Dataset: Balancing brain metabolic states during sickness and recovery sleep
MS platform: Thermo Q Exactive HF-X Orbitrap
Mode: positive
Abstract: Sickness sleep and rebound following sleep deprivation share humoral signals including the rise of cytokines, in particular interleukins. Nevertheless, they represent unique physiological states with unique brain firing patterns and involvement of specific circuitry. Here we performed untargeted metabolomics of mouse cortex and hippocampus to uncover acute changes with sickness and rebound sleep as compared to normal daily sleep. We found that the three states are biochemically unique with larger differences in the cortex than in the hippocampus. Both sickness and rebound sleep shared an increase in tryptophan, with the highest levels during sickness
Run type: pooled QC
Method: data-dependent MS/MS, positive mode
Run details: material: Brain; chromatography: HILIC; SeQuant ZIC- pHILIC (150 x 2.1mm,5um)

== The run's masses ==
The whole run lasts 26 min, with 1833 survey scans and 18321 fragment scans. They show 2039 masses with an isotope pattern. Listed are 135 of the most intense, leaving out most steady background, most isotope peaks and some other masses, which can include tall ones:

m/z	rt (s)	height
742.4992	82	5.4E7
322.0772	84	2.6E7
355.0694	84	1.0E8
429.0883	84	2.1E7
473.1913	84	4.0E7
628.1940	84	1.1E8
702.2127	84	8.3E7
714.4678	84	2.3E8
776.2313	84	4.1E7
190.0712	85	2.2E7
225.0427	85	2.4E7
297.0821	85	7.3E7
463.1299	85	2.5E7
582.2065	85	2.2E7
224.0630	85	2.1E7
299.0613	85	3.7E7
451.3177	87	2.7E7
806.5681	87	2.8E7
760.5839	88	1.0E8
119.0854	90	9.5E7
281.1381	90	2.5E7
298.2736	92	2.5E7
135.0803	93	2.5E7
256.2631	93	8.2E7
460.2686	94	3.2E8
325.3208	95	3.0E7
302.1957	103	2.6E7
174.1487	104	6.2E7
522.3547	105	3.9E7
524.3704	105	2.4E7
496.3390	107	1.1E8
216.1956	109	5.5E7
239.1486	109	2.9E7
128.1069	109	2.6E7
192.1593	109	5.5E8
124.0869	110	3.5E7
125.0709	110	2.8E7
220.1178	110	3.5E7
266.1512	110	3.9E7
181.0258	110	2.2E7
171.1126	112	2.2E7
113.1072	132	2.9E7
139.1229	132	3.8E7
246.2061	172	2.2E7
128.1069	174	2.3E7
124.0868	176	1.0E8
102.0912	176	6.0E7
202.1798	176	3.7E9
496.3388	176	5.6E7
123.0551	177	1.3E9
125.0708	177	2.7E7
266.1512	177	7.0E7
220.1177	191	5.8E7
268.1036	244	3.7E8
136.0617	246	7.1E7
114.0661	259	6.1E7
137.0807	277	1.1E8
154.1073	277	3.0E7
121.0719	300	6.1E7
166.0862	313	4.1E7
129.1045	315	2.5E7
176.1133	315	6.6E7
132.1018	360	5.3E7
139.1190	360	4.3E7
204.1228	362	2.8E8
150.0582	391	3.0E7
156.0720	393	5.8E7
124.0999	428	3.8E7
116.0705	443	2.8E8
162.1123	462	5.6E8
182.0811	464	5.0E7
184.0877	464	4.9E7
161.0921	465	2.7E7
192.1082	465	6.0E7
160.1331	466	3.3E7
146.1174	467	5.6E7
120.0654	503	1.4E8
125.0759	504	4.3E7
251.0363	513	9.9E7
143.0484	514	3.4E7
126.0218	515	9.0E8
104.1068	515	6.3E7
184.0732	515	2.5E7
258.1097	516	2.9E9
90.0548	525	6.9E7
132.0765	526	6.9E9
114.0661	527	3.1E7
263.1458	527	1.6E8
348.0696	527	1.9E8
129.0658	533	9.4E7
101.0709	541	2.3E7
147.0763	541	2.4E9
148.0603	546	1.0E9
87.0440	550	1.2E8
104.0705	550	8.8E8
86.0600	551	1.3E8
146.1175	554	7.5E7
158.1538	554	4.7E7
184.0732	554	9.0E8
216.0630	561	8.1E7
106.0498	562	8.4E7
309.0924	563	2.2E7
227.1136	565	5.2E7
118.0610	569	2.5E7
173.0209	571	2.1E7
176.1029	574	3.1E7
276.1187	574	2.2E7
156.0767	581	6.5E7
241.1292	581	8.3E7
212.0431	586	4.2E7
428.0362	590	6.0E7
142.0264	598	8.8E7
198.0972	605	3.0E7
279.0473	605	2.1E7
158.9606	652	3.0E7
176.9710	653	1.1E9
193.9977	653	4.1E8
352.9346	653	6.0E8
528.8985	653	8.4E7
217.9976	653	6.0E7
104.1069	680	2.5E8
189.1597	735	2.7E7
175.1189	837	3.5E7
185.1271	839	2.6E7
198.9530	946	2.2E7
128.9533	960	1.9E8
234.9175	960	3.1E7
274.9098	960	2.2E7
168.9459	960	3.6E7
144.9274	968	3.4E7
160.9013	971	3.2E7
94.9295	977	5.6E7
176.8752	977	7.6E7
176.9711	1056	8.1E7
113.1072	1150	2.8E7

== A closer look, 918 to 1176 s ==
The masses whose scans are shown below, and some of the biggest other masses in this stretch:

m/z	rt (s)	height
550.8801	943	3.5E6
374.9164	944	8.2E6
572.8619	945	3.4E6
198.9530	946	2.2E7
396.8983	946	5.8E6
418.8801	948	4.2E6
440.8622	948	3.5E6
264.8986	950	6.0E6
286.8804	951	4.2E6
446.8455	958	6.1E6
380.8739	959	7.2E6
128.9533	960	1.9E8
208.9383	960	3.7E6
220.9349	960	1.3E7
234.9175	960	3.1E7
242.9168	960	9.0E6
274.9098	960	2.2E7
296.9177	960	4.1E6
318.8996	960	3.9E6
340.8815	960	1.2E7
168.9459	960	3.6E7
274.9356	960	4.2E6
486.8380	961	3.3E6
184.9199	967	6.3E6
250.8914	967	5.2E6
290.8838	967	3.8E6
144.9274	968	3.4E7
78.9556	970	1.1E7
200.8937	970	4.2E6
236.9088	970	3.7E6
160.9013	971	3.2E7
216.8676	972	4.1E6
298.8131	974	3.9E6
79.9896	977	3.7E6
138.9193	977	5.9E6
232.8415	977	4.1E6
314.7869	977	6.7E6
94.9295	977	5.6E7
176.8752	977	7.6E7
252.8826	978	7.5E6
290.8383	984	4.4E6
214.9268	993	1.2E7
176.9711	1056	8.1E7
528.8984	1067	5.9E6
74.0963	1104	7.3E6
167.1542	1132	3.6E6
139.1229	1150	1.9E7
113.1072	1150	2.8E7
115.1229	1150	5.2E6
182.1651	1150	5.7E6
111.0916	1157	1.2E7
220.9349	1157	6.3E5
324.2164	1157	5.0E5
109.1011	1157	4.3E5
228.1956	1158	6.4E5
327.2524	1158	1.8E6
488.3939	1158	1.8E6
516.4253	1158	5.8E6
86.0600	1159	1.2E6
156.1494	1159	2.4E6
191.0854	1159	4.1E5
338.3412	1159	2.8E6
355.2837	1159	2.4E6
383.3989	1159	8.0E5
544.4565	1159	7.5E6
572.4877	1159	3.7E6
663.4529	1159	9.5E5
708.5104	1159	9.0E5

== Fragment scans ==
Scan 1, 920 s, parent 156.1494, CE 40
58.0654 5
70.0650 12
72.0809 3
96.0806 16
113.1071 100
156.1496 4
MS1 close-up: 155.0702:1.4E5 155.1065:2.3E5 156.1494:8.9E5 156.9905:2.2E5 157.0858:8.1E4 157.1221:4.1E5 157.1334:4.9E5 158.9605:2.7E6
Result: Likely formula C8H17N3 ([M+H]+, ion C8H18N3+). Confidence 0.89.
Ranked candidates for C8H17N3 [M+H]+: 1-[2-(aziridin-1-yl)ethyl]piperazine, C1CN(CCN2CC2)CCN1 10%; not listed 90%
Peaks: 156.1496 precursor; 113.1071 C6H13N2+; 96.0806 C6H10N+; 70.0650 C4H8N+; 58.0654 C3H8N+

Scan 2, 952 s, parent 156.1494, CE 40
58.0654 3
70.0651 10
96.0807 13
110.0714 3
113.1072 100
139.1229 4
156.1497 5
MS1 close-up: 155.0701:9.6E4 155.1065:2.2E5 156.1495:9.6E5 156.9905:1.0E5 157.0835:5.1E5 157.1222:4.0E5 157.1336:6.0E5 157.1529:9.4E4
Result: Likely formula C8H17N3 ([M+H]+, ion C8H18N3+). Confidence 0.89.
Ranked candidates for C8H17N3 [M+H]+: 1-[2-(aziridin-1-yl)ethyl]piperazine, C1CN(CCN2CC2)CCN1 10%; not listed 90%
Peaks: 156.1497 precursor; 113.1072 C6H13N2+; 96.0807 C6H10N+; 70.0651 C4H8N+

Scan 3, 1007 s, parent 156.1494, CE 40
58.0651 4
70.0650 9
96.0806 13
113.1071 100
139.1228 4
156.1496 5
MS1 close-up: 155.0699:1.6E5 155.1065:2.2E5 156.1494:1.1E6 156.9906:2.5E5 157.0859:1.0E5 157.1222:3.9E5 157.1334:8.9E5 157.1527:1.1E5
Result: Likely formula C8H17N3 ([M+H]+, ion C8H18N3+). Confidence 0.89.
Ranked candidates for C8H17N3 [M+H]+: 1-[2-(aziridin-1-yl)ethyl]piperazine, C1CN(CCN2CC2)CCN1 10%; not listed 90%
Peaks: 156.1496 precursor; 113.1071 C6H13N2+; 96.0806 C6H10N+; 70.0650 C4H8N+; 58.0651 C3H8N+

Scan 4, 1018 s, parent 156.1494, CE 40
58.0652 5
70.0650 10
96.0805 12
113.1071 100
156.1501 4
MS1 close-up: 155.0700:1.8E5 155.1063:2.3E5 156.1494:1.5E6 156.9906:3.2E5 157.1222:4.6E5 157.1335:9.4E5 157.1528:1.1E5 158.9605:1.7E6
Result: Likely formula C8H17N3 ([M+H]+, ion C8H18N3+). Confidence 0.89.
Ranked candidates for C8H17N3 [M+H]+: 1-[2-(aziridin-1-yl)ethyl]piperazine, C1CN(CCN2CC2)CCN1 10%; not listed 90%
Peaks: 156.1501 precursor; 113.1071 C6H13N2+; 96.0805 C6H10N+; 70.0650 C4H8N+; 58.0652 C3H8N+

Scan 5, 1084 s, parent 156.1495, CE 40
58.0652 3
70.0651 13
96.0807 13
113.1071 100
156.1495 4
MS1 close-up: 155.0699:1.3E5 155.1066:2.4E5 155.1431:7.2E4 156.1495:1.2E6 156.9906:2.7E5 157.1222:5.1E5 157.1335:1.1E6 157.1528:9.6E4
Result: Likely formula C8H17N3 ([M+H]+, ion C8H18N3+). Confidence 0.89.
Ranked candidates for C8H17N3 [M+H]+: 1-[2-(aziridin-1-yl)ethyl]piperazine, C1CN(CCN2CC2)CCN1 10%; not listed 90%
Peaks: 156.1495 precursor; 113.1071 C6H13N2+; 96.0807 C6H10N+; 70.0651 C4H8N+

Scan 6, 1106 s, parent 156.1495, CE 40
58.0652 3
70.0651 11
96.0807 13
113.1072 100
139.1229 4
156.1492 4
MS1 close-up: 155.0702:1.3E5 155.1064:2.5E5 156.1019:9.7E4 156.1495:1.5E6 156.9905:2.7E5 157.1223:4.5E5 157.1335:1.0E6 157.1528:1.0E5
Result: Likely formula C8H17N3 ([M+H]+, ion C8H18N3+). Confidence 0.89.
Ranked candidates for C8H17N3 [M+H]+: 1-[2-(aziridin-1-yl)ethyl]piperazine, C1CN(CCN2CC2)CCN1 10%; not listed 90%
Peaks: 156.1492 precursor; 113.1072 C6H13N2+; 96.0807 C6H10N+; 70.0651 C4H8N+

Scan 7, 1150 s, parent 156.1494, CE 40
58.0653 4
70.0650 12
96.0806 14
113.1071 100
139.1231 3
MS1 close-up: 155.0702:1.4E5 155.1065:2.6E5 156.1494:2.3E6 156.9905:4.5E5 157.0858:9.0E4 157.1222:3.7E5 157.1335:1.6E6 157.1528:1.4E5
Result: Likely formula C8H17N3 ([M+H]+, ion C8H18N3+). Confidence 0.89.
Ranked candidates for C8H17N3 [M+H]+: 1-[2-(aziridin-1-yl)ethyl]piperazine, C1CN(CCN2CC2)CCN1 10%; not listed 90%
Peaks: 113.1071 C6H13N2+; 96.0806 C6H10N+; 70.0650 C4H8N+; 58.0653 C3H8N+

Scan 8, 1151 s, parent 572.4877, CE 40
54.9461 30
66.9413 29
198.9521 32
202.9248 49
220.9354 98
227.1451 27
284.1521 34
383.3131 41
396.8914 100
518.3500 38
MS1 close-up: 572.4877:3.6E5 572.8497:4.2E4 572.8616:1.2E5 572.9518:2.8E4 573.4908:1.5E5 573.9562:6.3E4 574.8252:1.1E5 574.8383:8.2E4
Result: [M+NH4]+ of TG 30:0, C33H62O6 (rule-based lipid annotation).

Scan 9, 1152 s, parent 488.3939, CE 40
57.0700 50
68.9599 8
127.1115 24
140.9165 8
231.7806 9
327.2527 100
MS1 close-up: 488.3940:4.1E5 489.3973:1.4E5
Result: Ion formula probably C27H54NO6+.
Peaks: 327.2527 C19H35O4+; 127.1115 C8H15O+; 57.0700 C4H9+

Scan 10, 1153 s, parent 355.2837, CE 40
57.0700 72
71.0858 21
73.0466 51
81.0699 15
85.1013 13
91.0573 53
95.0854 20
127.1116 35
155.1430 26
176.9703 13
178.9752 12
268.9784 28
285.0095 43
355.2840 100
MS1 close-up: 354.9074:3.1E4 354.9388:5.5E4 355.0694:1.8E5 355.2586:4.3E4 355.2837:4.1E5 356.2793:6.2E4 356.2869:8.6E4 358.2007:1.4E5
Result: Ion formula probably C21H39O4+.

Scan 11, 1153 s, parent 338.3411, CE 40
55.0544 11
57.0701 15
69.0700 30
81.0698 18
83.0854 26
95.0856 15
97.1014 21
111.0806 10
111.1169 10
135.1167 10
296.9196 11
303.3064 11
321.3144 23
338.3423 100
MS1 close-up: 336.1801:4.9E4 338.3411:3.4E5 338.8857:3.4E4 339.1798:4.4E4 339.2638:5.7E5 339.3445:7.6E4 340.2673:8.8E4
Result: The ion is C22H44NO+. Confidence 1.00.
Peaks: 338.3423 precursor; 321.3144 C22H41O+; 135.1167 C10H15+; 111.1169 C8H15+; 111.0806 C7H11O+; 97.1014 C7H13+; 95.0856 C7H11+; 83.0854 C6H11+; 81.0698 C6H9+; 69.0700 C5H9+; 57.0701 C4H9+; 55.0544 C4H7+

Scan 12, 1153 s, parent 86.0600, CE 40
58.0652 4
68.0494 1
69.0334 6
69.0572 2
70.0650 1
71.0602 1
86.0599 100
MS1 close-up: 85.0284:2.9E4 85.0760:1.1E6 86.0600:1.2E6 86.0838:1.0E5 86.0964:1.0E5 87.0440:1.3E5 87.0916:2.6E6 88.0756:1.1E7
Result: The ion is C4H8NO+. Confidence 1.00.
Peaks: 86.0599 precursor; 69.0334 C4H5O+; 68.0494 C4H6N+; 58.0652 C3H8N+

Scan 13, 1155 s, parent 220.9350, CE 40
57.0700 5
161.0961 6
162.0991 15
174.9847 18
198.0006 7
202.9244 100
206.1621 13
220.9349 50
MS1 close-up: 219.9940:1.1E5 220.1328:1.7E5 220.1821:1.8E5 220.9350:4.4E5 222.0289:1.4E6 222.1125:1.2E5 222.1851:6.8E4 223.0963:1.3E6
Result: Reads as inorganic or metal-containing ion. Confidence 0.80.

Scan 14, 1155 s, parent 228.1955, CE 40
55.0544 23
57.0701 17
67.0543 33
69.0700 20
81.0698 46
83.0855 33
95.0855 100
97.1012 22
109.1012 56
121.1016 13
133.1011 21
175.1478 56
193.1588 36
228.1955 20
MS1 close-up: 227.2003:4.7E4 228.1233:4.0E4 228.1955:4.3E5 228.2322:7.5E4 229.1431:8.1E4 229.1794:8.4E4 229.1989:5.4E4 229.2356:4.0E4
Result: The ion is C13H26NO2+. Confidence 1.00.
Peaks: 228.1955 precursor; 193.1588 C13H21O+; 175.1478 C13H19+; 133.1011 C10H13+; 121.1016 C9H13+; 109.1012 C8H13+; 97.1012 C7H13+; 95.0855 C7H11+; 83.0855 C6H11+; 81.0698 C6H9+; 69.0700 C5H9+; 67.0543 C5H7+; 57.0701 C4H9+; 55.0544 C4H7+

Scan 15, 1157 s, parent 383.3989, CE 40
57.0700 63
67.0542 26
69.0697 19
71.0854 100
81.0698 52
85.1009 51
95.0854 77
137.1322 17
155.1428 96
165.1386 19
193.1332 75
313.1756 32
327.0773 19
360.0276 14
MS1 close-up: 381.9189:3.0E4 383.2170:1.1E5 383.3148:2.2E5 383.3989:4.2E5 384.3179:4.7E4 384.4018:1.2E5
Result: Best formula C24H50N2O as [M+H]+; not identified further.
Peaks: 155.1428 C10H19O+; 137.1322 C10H17+; 95.0854 C7H11+; 85.1009 C6H13+; 81.0698 C6H9+; 71.0854 C5H11+; 69.0697 C5H9+; 67.0542 C5H7+; 57.0700 C4H9+

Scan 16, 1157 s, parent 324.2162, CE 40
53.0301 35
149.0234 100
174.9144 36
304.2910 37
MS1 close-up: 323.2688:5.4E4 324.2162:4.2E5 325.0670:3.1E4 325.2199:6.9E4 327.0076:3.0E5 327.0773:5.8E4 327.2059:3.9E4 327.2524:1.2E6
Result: Ion formula probably C18H30NO4+. Much of the strong signal is not assigned to this ion.

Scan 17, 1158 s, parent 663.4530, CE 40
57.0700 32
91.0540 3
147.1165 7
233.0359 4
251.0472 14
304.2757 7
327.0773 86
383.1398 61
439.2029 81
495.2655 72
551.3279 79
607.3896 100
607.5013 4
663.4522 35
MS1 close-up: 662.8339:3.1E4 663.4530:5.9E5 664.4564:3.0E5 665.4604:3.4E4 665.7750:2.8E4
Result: Formula C42H63O4P ([M+H]+), rings plus double bonds: 12. No structure assigned.
Peaks: 663.4522 precursor; 607.3896 C38H56O4P+; 551.3279 C34H48O4P+; 495.2655 C30H40O4P+; 439.2029 C26H32O4P+; 383.1398 C22H24O4P+; 327.0773 C18H16O4P+; 251.0472 C12H12O4P+; 233.0359 C12H10O3P+; 147.1165 C11H15+; 57.0700 C4H9+

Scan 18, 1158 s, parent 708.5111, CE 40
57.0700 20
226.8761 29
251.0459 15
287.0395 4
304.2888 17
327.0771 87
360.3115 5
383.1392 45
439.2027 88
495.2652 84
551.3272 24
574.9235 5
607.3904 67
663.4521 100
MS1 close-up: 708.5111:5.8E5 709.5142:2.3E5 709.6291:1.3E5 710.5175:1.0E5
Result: Mass differences fit C2H7N to 663.4521. Small ions: 57.0700 C4H9+. Formula candidates: C44H71NO4P+ 0.26. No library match.

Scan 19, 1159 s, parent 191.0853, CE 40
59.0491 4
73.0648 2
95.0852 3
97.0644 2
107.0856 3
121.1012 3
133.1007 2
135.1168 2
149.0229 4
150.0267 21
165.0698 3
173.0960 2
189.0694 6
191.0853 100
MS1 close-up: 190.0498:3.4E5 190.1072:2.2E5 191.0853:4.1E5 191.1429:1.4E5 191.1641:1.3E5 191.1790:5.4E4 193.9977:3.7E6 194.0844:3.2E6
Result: Small ions: 97.0644 C6H9O+, 95.0852 C7H11+, 73.0648 C4H9O+, 59.0491 C3H7O+. No formula scored well. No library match.

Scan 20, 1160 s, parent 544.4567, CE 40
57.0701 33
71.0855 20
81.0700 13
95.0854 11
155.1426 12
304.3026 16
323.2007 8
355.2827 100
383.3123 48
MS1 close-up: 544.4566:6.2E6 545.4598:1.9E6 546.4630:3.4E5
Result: Likely formula C31H58O6 ([M+NH4]+, ion C31H62NO6+). Confidence 0.96. Likely class: Glycerolipids.
Peaks: 355.2827 C21H39O4+; 155.1426 C10H19O+; 95.0854 C7H11+; 81.0700 C6H9+; 71.0855 C5H11+; 57.0701 C4H9+

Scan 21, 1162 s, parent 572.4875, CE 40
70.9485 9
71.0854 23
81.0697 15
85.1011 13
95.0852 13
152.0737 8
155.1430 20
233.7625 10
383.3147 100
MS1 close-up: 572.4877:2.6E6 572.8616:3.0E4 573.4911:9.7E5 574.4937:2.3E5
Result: [M+NH4]+ of TG 30:0, C33H62O6 (rule-based lipid annotation).
Peaks: 383.3147 C23H43O4+; 155.1430 C10H19O+; 95.0852 C7H11+; 85.1011 C6H13+; 81.0697 C6H9+; 71.0854 C5H11+

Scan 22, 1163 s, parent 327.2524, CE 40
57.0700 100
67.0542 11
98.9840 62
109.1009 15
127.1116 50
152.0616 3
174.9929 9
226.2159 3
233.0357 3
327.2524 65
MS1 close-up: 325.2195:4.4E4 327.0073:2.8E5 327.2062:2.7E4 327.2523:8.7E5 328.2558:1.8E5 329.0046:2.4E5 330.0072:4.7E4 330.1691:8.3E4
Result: Appears at about the same time as scan 9, whose fragments include this mass, so it may be a piece broken off in the ion source. Going by this scan only: The ion is C19H35O4+. Possibly formed in the source. Confidence 0.98.
Peaks: 327.2524 precursor; 127.1116 C8H15O+; 109.1009 C8H13+; 67.0542 C5H7+; 57.0700 C4H9+

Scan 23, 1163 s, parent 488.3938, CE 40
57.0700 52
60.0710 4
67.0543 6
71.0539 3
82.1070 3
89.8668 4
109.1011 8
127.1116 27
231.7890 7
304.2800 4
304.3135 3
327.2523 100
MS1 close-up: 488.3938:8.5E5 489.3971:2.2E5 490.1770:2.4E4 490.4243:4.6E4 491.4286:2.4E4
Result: Ion formula probably C27H54NO6+.
Peaks: 327.2523 C19H35O4+; 127.1116 C8H15O+; 109.1011 C8H13+; 67.0543 C5H7+; 57.0700 C4H9+

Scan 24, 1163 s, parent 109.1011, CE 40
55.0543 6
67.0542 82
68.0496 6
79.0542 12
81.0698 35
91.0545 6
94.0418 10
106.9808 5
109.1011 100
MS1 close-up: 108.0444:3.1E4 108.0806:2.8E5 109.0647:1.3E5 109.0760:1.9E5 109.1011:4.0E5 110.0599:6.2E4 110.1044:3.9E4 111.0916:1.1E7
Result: The ion is C8H13+. Possibly formed in the source. Confidence 1.00.
Peaks: 109.1011 precursor; 81.0698 C6H9+; 79.0542 C6H7+; 67.0542 C5H7+; 55.0543 C4H7+

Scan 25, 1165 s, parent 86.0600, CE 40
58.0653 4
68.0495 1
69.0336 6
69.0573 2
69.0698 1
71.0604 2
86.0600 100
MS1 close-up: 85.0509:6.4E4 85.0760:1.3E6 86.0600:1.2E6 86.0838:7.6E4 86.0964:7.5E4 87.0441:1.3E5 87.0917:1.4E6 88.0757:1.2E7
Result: The ion is C4H8NO+. Confidence 1.00.
Peaks: 86.0600 precursor; 69.0336 C4H5O+; 68.0495 C4H6N+; 58.0653 C3H8N+

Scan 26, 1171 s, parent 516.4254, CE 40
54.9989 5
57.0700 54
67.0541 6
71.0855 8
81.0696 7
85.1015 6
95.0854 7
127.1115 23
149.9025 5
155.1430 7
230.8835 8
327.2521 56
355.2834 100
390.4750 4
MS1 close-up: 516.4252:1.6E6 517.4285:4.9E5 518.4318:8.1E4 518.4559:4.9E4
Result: Likely formula C29H54O6 ([M+NH4]+, ion C29H58NO6+). Confidence 0.97. Likely class: Glycerolipids.
Peaks: 355.2834 C21H39O4+; 327.2521 C19H35O4+; 155.1430 C10H19O+; 127.1115 C8H15O+; 95.0854 C7H11+; 85.1015 C6H13+; 81.0696 C6H9+; 71.0855 C5H11+; 67.0541 C5H7+; 57.0700 C4H9+

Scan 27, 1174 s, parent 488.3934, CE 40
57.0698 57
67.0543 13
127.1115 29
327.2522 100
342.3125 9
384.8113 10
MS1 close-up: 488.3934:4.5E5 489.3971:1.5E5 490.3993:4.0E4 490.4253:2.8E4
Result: Ion formula probably C27H54NO6+.
Peaks: 327.2522 C19H35O4+; 127.1115 C8H15O+; 67.0543 C5H7+; 57.0698 C4H9+

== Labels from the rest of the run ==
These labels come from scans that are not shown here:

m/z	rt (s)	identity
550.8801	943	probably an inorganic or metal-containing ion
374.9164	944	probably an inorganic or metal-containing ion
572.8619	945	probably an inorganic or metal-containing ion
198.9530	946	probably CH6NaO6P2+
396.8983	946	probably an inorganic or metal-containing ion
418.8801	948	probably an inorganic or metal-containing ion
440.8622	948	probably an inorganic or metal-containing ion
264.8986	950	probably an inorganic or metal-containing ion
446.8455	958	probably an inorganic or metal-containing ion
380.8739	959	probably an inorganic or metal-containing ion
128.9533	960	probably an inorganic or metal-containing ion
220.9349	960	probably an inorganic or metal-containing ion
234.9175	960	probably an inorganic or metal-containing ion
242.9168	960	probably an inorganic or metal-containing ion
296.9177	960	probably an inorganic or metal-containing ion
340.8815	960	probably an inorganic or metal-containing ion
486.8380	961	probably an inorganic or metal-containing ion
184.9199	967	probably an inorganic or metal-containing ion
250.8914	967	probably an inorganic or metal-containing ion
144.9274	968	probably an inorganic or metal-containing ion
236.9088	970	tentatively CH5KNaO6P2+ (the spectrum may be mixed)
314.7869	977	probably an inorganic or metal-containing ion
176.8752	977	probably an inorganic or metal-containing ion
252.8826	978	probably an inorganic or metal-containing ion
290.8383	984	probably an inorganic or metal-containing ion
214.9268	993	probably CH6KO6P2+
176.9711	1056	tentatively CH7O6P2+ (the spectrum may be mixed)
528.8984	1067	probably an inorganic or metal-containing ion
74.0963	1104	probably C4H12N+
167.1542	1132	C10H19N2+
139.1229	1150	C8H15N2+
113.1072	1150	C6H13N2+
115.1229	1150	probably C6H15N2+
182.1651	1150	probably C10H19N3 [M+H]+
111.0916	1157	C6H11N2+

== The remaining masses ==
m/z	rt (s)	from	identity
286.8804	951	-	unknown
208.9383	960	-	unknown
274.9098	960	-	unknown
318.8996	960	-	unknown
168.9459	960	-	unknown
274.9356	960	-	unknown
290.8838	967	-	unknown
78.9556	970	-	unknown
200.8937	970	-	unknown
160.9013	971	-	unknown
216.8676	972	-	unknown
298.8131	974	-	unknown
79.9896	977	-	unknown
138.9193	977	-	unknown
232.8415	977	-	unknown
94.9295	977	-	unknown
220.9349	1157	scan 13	probably an inorganic or metal-containing ion
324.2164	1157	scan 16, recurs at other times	tentatively C18H30NO4+ (the spectrum may be mixed) (perhaps background, or a peak's tail)
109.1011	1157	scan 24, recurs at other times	C8H13+ (perhaps background, or a peak's tail)
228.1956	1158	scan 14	C13H26NO2+
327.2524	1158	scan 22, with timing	C19H35O4+, probably an in-source fragment of the molecule that gives 516.4253 (C29H54O6)
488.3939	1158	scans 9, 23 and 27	tentatively C27H54NO6+
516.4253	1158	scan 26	probably C29H54O6 [M+NH4]+
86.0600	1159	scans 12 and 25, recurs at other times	C4H8NO+ (perhaps background, or a peak's tail)
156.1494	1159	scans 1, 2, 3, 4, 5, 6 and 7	probably C8H17N3 [M+H]+
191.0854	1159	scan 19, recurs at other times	unknown (perhaps background, or a peak's tail)
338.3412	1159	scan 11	C22H44NO+
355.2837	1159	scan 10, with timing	C21H39O4+, probably an in-source fragment of the molecule that gives 544.4565 (C31H58O6)
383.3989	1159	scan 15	probably C24H50N2O [M+H]+
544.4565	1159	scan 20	probably C31H58O6 [M+NH4]+
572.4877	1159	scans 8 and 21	TG 30:0, C33H62O6 [M+NH4]+
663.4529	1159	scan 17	probably C42H63O4P [M+H]+
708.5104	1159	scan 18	unknown

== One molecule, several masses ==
- At 1158 s, 2 masses probably come from one molecule, C29H54O6: 516.4253 [M+NH4]+ and 327.2524 fragment.
- At 1159 s, 2 masses probably come from one molecule, C31H58O6: 544.4565 [M+NH4]+ and 355.2837 fragment.